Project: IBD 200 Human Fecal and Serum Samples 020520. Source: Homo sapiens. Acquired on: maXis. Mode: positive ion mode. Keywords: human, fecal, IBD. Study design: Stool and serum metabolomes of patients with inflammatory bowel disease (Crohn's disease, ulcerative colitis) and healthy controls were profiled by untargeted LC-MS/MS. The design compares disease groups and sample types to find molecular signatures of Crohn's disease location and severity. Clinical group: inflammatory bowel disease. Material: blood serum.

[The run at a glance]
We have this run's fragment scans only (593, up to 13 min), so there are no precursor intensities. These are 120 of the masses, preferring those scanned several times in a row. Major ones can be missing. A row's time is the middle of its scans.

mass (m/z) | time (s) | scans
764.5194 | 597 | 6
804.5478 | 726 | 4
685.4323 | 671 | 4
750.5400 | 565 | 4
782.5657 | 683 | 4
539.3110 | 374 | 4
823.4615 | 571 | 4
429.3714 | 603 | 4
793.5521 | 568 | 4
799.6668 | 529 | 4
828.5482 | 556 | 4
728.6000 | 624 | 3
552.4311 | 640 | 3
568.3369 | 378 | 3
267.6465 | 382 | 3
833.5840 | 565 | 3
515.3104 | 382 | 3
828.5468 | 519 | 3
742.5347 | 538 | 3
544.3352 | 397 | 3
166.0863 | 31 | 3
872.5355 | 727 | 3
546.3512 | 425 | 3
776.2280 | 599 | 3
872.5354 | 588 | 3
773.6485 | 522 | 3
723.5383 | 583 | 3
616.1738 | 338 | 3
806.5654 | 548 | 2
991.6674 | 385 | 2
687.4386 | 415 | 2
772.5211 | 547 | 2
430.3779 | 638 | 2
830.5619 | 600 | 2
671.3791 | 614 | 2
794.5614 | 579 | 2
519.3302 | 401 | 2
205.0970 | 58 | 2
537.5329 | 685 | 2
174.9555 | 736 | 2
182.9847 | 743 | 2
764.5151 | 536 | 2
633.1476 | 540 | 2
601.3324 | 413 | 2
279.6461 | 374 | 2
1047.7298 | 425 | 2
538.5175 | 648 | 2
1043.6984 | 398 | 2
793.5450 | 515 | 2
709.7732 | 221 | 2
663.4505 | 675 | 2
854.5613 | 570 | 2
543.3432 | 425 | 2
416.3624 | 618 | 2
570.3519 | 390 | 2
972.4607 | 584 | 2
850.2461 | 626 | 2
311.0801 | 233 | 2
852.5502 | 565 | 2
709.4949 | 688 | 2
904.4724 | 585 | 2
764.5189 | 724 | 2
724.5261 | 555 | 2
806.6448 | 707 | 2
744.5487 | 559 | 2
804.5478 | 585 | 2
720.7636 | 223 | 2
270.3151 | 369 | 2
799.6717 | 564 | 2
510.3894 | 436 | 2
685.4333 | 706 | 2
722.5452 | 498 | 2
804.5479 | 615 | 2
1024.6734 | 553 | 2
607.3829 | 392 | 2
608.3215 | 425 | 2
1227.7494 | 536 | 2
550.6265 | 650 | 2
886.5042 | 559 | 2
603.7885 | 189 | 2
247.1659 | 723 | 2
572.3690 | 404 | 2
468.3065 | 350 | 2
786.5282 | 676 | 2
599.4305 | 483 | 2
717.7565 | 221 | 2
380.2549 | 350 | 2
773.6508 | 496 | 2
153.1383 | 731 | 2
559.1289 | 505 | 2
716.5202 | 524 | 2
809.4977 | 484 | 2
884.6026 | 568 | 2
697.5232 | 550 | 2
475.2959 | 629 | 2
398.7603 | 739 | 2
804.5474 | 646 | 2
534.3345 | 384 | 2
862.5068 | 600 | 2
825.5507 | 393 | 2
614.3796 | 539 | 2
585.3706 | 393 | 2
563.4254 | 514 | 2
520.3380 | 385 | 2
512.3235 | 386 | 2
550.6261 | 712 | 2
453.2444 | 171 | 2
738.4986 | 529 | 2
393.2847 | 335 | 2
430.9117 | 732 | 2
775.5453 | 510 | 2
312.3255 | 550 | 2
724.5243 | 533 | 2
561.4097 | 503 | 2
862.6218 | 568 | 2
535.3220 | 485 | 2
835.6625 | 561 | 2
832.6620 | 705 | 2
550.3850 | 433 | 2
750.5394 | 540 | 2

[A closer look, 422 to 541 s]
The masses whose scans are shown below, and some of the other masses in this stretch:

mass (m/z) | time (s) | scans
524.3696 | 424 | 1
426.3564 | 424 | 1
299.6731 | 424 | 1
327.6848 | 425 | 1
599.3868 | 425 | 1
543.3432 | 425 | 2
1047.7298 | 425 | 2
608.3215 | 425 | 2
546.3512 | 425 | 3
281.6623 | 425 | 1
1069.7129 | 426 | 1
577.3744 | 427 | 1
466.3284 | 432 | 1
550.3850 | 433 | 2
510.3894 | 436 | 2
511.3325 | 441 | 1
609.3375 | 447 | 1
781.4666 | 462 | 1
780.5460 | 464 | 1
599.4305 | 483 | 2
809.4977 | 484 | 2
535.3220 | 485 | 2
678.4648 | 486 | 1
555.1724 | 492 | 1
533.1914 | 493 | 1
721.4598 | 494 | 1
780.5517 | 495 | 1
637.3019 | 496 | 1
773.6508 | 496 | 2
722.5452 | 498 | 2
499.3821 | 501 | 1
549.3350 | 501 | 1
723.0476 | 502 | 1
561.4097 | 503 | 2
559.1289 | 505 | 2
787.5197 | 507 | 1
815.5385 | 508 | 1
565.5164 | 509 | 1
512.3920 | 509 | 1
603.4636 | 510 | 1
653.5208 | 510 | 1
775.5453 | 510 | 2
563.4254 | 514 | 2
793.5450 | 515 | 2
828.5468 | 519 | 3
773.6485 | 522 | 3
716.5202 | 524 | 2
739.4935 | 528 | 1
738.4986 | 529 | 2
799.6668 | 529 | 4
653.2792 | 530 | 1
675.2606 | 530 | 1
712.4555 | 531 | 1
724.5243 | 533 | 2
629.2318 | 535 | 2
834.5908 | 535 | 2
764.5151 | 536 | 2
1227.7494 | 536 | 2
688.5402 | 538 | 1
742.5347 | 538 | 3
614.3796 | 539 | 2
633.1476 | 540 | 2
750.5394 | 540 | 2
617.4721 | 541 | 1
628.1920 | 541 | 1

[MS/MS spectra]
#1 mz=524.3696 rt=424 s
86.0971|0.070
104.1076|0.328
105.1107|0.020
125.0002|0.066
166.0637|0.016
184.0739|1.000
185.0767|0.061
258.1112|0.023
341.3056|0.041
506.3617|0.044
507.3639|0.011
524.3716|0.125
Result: lysophosphatidylcholine; LPC 18:0; C26H54NO7P; [M+H]+. The spectrum gives chain length, not branching or attachment site.
Peaks: 86.0971: C5H12N+ | 104.1076: C5H14NO+ | 125.0002: C2H6O4P+ | 341.3056: C21H41O3+ | 506.3617: C26H53NO6P+ (loss of H2O) | 524.3716: precursor

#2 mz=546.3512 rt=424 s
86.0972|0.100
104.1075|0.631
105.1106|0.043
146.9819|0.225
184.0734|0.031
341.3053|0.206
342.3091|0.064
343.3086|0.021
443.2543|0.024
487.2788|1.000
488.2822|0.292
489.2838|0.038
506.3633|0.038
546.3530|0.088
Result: Elutes with scan 1, and the two masses fit one molecule, C26H54NO7P, as [M+H]+ there and [M+Na]+ here. LPC 18:0, C26H54NO7P, [M+Na]+ (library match). The spectrum gives chain length, not branching or attachment site. Class: lysophosphatidylcholine.
Peaks: 86.0972: C5H12N+ | 104.1075: C5H14NO+ | 146.9819: C2H5NaO4P+ | 341.3053: C21H41O3+ | 487.2788: C23H45NaO7P+ (loss of C3H9N) | 546.3530: precursor

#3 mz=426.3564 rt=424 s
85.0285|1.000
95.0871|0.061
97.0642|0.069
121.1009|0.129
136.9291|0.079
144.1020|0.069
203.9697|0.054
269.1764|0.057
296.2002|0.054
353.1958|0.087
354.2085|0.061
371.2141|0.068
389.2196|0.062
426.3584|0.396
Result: Composition C25H48NO4+; not identified further. (p = 1.00). Likely class: Fatty Acyls.
Peaks: 85.0285: C4H5O2+ | 97.0642: C6H9O+ | 121.1009: C9H13+ | 144.1020: C7H14NO2+ | 269.1764: C15H25O4+ | 426.3584: precursor

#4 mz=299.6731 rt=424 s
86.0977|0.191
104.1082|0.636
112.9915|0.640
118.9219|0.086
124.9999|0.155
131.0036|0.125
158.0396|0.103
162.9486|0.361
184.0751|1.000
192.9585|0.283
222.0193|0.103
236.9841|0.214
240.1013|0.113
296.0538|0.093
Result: Low-mass fragments fit 86.0977 C5H12N+.

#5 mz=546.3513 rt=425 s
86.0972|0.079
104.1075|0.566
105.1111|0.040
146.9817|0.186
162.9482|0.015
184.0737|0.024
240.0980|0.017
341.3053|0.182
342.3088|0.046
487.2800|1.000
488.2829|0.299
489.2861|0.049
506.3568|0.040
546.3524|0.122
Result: Comes out with scan 1, and together they fit one molecule, C26H54NO7P, as [M+H]+ there and [M+Na]+ here. C26H54NO7P, seen as [M+Na]+: LPC 18:0.
Peaks: 86.0972: C5H12N+ | 104.1075: C5H14NO+ | 146.9817: C2H5NaO4P+ | 341.3053: C21H41O3+ | 487.2800: C23H45NaO7P+ (loss of C3H9N) | 546.3524: precursor

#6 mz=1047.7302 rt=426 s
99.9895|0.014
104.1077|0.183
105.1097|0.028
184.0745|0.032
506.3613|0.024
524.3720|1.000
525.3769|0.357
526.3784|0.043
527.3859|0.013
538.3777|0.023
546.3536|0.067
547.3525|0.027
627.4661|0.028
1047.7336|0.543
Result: Appears at about the same time as scan 1, and the two masses fit one molecule, C26H54NO7P, as [M+H]+ there and [2M+H]+ here. So this ion is probably C52H109N2O14P2+.

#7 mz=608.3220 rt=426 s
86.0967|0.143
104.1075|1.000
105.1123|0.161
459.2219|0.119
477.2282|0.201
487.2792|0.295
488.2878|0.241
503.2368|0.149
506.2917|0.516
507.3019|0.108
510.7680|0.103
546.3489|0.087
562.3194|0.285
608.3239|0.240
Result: Mass differences fit CH2O2 to 562.3194. Low-mass fragments fit 104.1075 C5H14NO+, 86.0967 C5H12N+. Possible markers: 104.1075 (choline).

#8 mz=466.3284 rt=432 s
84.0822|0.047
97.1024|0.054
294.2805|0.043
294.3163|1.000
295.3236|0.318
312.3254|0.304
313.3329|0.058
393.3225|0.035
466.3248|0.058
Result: Ion C23H49NO6P+, likely [M+H]+ of C23H48NO6P; structure open. (p = 0.97). Likely class: Glycerophospholipids.
Ranked candidates for C23H48NO6P [M+H]+: 0.09 CCCCCCCCC=CCCCCCCCCNCCOP(=O)(O)OCC(O)CO (in silico) | 0.91 something else
Peaks: 97.1024: C7H13+ | 294.2805: C19H36NO+ | 294.3163: C20H40N+

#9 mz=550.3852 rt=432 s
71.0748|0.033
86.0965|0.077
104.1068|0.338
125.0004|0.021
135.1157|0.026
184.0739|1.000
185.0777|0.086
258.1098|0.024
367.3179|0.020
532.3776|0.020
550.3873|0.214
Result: LPC 20:1, C28H56NO7P, [M+H]+; lysophosphatidylcholine by its class-specific fragments. Double-bond position and branching are not determined.
Peaks: 86.0965: C5H12N+ | 104.1068: C5H14NO+ | 550.3873: precursor

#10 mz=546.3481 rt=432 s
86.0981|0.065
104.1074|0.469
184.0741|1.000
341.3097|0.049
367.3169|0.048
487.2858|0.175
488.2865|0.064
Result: Appears at about the same time as scan 1, and together they fit one molecule, C26H54NO7P, as [M+H]+ there and [M+Na]+ here. So this ion is probably C26H54NNaO7P+.
Peaks: 104.1074: C5H14NO+

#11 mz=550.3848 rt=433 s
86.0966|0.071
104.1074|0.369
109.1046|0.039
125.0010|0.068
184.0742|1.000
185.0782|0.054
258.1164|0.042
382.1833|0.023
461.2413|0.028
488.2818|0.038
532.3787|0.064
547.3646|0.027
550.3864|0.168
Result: Fragments are those of a lysophosphatidylcholine. Mass fits LPC 20:1, C28H56NO7P, as [M+H]+. Double-bond position and branching are not determined.
Peaks: 86.0966: C5H12N+ | 104.1074: C5H14NO+ | 125.0010: C2H6O4P+ | 532.3787: C28H55NO6P+ (loss of H2O) | 550.3864: precursor

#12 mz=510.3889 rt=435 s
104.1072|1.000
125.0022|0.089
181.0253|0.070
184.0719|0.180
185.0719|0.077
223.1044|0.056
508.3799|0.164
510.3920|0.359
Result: C26H56NO6P, seen as [M+H]+: LPC O-18:0.
Peaks: 104.1072: C5H14NO+ | 510.3920: precursor

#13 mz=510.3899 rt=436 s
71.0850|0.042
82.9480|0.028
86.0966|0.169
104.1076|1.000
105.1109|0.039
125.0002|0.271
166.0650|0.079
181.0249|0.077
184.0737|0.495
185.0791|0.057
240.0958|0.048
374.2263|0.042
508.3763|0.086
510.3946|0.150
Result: C26H56NO6P, seen as [M+H]+: LPC O-18:0.
Peaks: 71.0850: C5H11+ | 86.0966: C5H12N+ | 104.1076: C5H14NO+ | 125.0002: C2H6O4P+ | 510.3946: precursor

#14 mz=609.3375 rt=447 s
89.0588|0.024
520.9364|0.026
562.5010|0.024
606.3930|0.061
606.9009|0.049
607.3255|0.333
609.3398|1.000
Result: Composition C34H50NaO8+; not identified further. Another ion of the same compound would help confirm this.

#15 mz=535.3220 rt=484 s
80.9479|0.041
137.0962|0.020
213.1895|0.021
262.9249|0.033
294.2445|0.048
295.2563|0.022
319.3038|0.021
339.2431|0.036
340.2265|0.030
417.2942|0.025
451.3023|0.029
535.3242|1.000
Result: Ion formula probably C28H48NaO8+. Another ion of the same compound would help confirm this.

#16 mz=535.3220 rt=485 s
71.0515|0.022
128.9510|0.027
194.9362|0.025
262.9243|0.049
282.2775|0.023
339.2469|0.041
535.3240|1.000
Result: Ion formula probably C28H48NaO8+. Another ion of the same compound would help confirm this.

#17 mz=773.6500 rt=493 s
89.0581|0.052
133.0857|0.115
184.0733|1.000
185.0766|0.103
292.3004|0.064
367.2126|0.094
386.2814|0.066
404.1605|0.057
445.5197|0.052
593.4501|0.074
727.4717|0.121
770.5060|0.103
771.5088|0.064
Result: [M+H]+ of SM 39:1;O2, C44H89N2O6P (rule-based lipid annotation).
Peaks: 292.3004: C20H38N+ | 386.2814: C21H41NO3P+

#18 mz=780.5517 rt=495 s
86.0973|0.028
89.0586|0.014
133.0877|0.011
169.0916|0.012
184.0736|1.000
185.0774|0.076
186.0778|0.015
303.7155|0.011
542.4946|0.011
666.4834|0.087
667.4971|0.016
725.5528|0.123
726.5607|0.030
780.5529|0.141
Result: Lipid: PC 36:5 (C44H78NO8P, [M+H]+). Sum composition; the individual chains are not resolved.
Peaks: 725.5528: C42H78O7P+ (loss of C2HNO) | 780.5529: precursor

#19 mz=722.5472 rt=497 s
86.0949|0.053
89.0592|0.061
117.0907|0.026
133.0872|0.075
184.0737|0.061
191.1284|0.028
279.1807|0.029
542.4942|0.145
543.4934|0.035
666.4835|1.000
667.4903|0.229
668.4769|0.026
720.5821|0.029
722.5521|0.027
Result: Low-mass fragments fit 133.0872 C6H13O3+, 89.0592 C4H9O2+.

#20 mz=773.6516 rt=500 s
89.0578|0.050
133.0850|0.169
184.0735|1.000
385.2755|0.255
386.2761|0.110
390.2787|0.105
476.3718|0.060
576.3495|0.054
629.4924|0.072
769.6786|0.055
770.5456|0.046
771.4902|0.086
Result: [M+H]+ of SM 39:1;O2, C44H89N2O6P (rule-based lipid annotation).
Peaks: 385.2755: C25H37O3+ | 629.4924: C36H70O6P+

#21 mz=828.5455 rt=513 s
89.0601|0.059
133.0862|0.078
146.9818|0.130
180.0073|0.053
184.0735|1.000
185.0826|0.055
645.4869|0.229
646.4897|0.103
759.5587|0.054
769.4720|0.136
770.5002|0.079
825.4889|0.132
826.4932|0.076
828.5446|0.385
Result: Ion formula probably C46H80NNaO8P+. (p = 0.89). Likely class: Glycerophospholipids.
Peaks: 146.9818: C2H5NaO4P+ | 185.0826: C9H13O4+

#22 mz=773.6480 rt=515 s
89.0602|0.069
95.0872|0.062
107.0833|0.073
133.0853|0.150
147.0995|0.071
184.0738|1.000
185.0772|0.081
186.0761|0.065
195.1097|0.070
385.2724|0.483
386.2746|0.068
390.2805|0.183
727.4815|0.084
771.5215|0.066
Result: [M+H]+ of SM 39:1;O2, C44H89N2O6P (rule-based lipid annotation). Sum composition; the individual chains are not resolved.

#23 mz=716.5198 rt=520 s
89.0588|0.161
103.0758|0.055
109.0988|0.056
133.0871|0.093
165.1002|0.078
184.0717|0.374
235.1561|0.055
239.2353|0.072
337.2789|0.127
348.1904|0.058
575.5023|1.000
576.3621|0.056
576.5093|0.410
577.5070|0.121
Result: Composition C39H75NO8P+; not identified further. A better scan would help confirm this.

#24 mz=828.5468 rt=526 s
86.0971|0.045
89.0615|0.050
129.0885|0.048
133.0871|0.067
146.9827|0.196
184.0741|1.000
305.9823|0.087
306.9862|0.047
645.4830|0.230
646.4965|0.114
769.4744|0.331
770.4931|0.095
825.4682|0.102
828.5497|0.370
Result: Ion formula probably C46H80NNaO8P+. (p = 0.63). Likely class: Glycerophospholipids.
Peaks: 86.0971: C5H12N+ | 146.9827: C2H5NaO4P+ | 828.5497: precursor

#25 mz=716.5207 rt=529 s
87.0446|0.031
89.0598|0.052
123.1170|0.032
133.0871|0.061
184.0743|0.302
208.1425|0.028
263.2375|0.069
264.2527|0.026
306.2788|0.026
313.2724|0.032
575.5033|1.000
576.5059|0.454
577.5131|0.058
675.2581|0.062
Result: Composition C39H75NO8P+; not identified further. (p = 1.00). Likely class: Glycerophospholipids.
Peaks: 263.2375: C18H31O+ | 575.5033: C37H67O4+

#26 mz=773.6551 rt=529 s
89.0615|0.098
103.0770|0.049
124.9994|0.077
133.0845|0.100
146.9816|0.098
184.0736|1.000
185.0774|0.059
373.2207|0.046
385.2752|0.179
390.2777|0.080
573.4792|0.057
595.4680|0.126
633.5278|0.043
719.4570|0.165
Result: Tentatively the lipid SM 39:1;O2 (C44H89N2O6P, [M+H]+). A better scan would help confirm this. (p = 0.54).
Peaks: 390.2777: C20H41NO4P+ | 573.4792: C32H66N2O4P+ | 633.5278: C36H74O6P+

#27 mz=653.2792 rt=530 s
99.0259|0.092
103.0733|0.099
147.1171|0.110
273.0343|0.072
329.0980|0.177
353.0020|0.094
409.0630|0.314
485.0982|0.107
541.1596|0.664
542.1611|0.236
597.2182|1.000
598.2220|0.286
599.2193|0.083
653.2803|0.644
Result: Low-mass fragments fit 147.1171 C11H15+.

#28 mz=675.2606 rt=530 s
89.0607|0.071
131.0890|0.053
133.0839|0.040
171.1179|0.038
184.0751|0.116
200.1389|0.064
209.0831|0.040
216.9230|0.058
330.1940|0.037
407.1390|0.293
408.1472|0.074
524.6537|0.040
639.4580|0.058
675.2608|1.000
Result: Low-mass fragments fit 171.1179 C13H15+, 89.0607 C4H9O2+. Possible markers: 89.0607 (polyethylene glycol unit).

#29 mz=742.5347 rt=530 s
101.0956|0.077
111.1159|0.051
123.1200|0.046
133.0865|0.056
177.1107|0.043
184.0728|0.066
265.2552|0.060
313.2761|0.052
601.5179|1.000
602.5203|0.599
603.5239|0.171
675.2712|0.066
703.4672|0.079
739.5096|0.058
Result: Composition C41H77NO8P+; not identified further. A better scan would help confirm this.

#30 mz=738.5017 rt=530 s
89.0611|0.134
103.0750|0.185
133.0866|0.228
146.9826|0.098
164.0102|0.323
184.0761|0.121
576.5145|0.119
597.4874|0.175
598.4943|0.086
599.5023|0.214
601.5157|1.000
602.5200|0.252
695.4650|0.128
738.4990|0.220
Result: Ion formula probably C39H74NNaO8P+. (p = 0.76).
Peaks: 103.0750: C5H11O2+ | 146.9826: C2H5NaO4P+ | 597.4874: C37H66NaO4+ | 598.4943: C33H70NNaO4P+ | 599.5023: C37H68NaO4+ | 601.5157: C37H70NaO4+ | 695.4650: C37H69NaO8P+ (loss of C2H5N) | 738.4990: precursor

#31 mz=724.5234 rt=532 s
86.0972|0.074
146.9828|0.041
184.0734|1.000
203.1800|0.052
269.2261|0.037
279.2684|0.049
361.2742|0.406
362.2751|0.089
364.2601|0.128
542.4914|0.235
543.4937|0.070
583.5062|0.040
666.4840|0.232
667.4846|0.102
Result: Composition C41H75NO7P+; not identified further. (p = 0.99).
Peaks: 86.0972: C5H12N+ | 203.1800: C15H23+ | 279.2684: C19H35O+ | 361.2742: C23H37O3+

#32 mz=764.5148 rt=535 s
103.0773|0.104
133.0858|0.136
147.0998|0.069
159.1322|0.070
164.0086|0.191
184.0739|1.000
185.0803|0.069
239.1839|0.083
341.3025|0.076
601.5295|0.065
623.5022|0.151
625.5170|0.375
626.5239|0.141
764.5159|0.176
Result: Ion formula probably C43H75NO8P+. (p = 0.90) Likely class: Glycerophospholipids.

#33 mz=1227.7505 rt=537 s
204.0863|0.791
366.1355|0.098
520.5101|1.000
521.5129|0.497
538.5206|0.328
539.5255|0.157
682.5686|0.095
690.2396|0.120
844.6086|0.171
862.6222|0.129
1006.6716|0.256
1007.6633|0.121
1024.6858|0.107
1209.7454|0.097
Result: Composition C60H111N2O23+; not identified further. Some main peaks are unassigned, so the spectrum may be mixed.

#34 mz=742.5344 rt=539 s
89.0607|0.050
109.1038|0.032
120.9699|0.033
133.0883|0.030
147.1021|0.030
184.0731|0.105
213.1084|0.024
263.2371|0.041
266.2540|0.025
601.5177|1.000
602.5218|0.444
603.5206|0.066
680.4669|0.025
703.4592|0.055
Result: Composition C41H77NO8P+; not identified further.

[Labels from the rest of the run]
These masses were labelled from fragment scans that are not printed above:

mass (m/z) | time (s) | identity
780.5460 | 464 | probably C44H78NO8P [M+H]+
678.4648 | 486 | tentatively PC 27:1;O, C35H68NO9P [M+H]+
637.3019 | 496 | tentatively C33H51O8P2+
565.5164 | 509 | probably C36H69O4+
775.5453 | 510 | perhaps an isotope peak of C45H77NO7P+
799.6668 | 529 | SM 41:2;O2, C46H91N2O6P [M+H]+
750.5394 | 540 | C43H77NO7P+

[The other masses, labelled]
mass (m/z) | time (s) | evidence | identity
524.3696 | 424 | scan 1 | LPC 18:0, C26H54NO7P [M+H]+
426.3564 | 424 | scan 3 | C25H48NO4+
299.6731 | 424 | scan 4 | no label
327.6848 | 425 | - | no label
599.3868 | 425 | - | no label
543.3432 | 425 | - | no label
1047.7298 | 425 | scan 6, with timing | probably [2M+H]+ of the molecule that gives 524.3696 (LPC 18:0)
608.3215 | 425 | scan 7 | no label
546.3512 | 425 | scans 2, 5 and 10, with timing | probably [M+Na]+ of the molecule that gives 524.3696 (LPC 18:0)
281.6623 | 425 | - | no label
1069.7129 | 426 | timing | probably [2M+Na]+ of the molecule that gives 524.3696 (LPC 18:0)
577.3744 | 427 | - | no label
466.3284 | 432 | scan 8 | probably C23H48NO6P [M+H]+
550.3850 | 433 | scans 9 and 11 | LPC 20:1, C28H56NO7P [M+H]+
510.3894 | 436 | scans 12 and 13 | putatively LPC O-18:0, C26H56NO6P [M+H]+
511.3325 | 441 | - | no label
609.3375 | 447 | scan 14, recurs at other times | probably C34H50NaO8+ (perhaps background, or a peak's tail)
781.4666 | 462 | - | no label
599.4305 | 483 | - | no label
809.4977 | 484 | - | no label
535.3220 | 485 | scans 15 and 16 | tentatively C28H48NaO8+
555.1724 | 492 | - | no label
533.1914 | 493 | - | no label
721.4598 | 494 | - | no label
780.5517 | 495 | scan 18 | PC 36:5, C44H78NO8P [M+H]+
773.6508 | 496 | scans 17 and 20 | SM 39:1;O2, C44H89N2O6P [M+H]+
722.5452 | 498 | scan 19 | no label
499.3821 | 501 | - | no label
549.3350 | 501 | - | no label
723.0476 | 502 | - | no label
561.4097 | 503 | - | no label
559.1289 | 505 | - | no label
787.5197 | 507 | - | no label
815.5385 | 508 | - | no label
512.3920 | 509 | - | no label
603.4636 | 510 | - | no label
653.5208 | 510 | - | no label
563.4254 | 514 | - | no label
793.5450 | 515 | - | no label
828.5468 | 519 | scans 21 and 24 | tentatively C46H80NNaO8P+
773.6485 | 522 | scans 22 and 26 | SM 39:1;O2, C44H89N2O6P [M+H]+
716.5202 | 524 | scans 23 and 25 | probably C39H75NO8P+
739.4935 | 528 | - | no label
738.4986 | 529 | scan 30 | tentatively C39H74NNaO8P+
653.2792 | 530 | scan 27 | no label
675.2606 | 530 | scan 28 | no label
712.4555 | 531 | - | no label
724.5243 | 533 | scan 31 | C41H75NO7P+
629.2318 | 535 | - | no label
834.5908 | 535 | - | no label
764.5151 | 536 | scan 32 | tentatively C43H75NO8P+
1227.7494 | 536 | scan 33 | probably C60H111N2O23+ (the spectrum may be mixed)
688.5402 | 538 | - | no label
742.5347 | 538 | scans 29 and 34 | probably C41H77NO8P+
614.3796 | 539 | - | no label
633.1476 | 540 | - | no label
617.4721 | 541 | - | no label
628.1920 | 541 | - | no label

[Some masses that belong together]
- At 424 s, 4 masses probably come from one molecule, LPC 18:0 (C26H54NO7P): 524.3696 [M+H]+, 546.3512 [M+Na]+, 1047.7298 [2M+H]+ and 1069.7129 [2M+Na]+.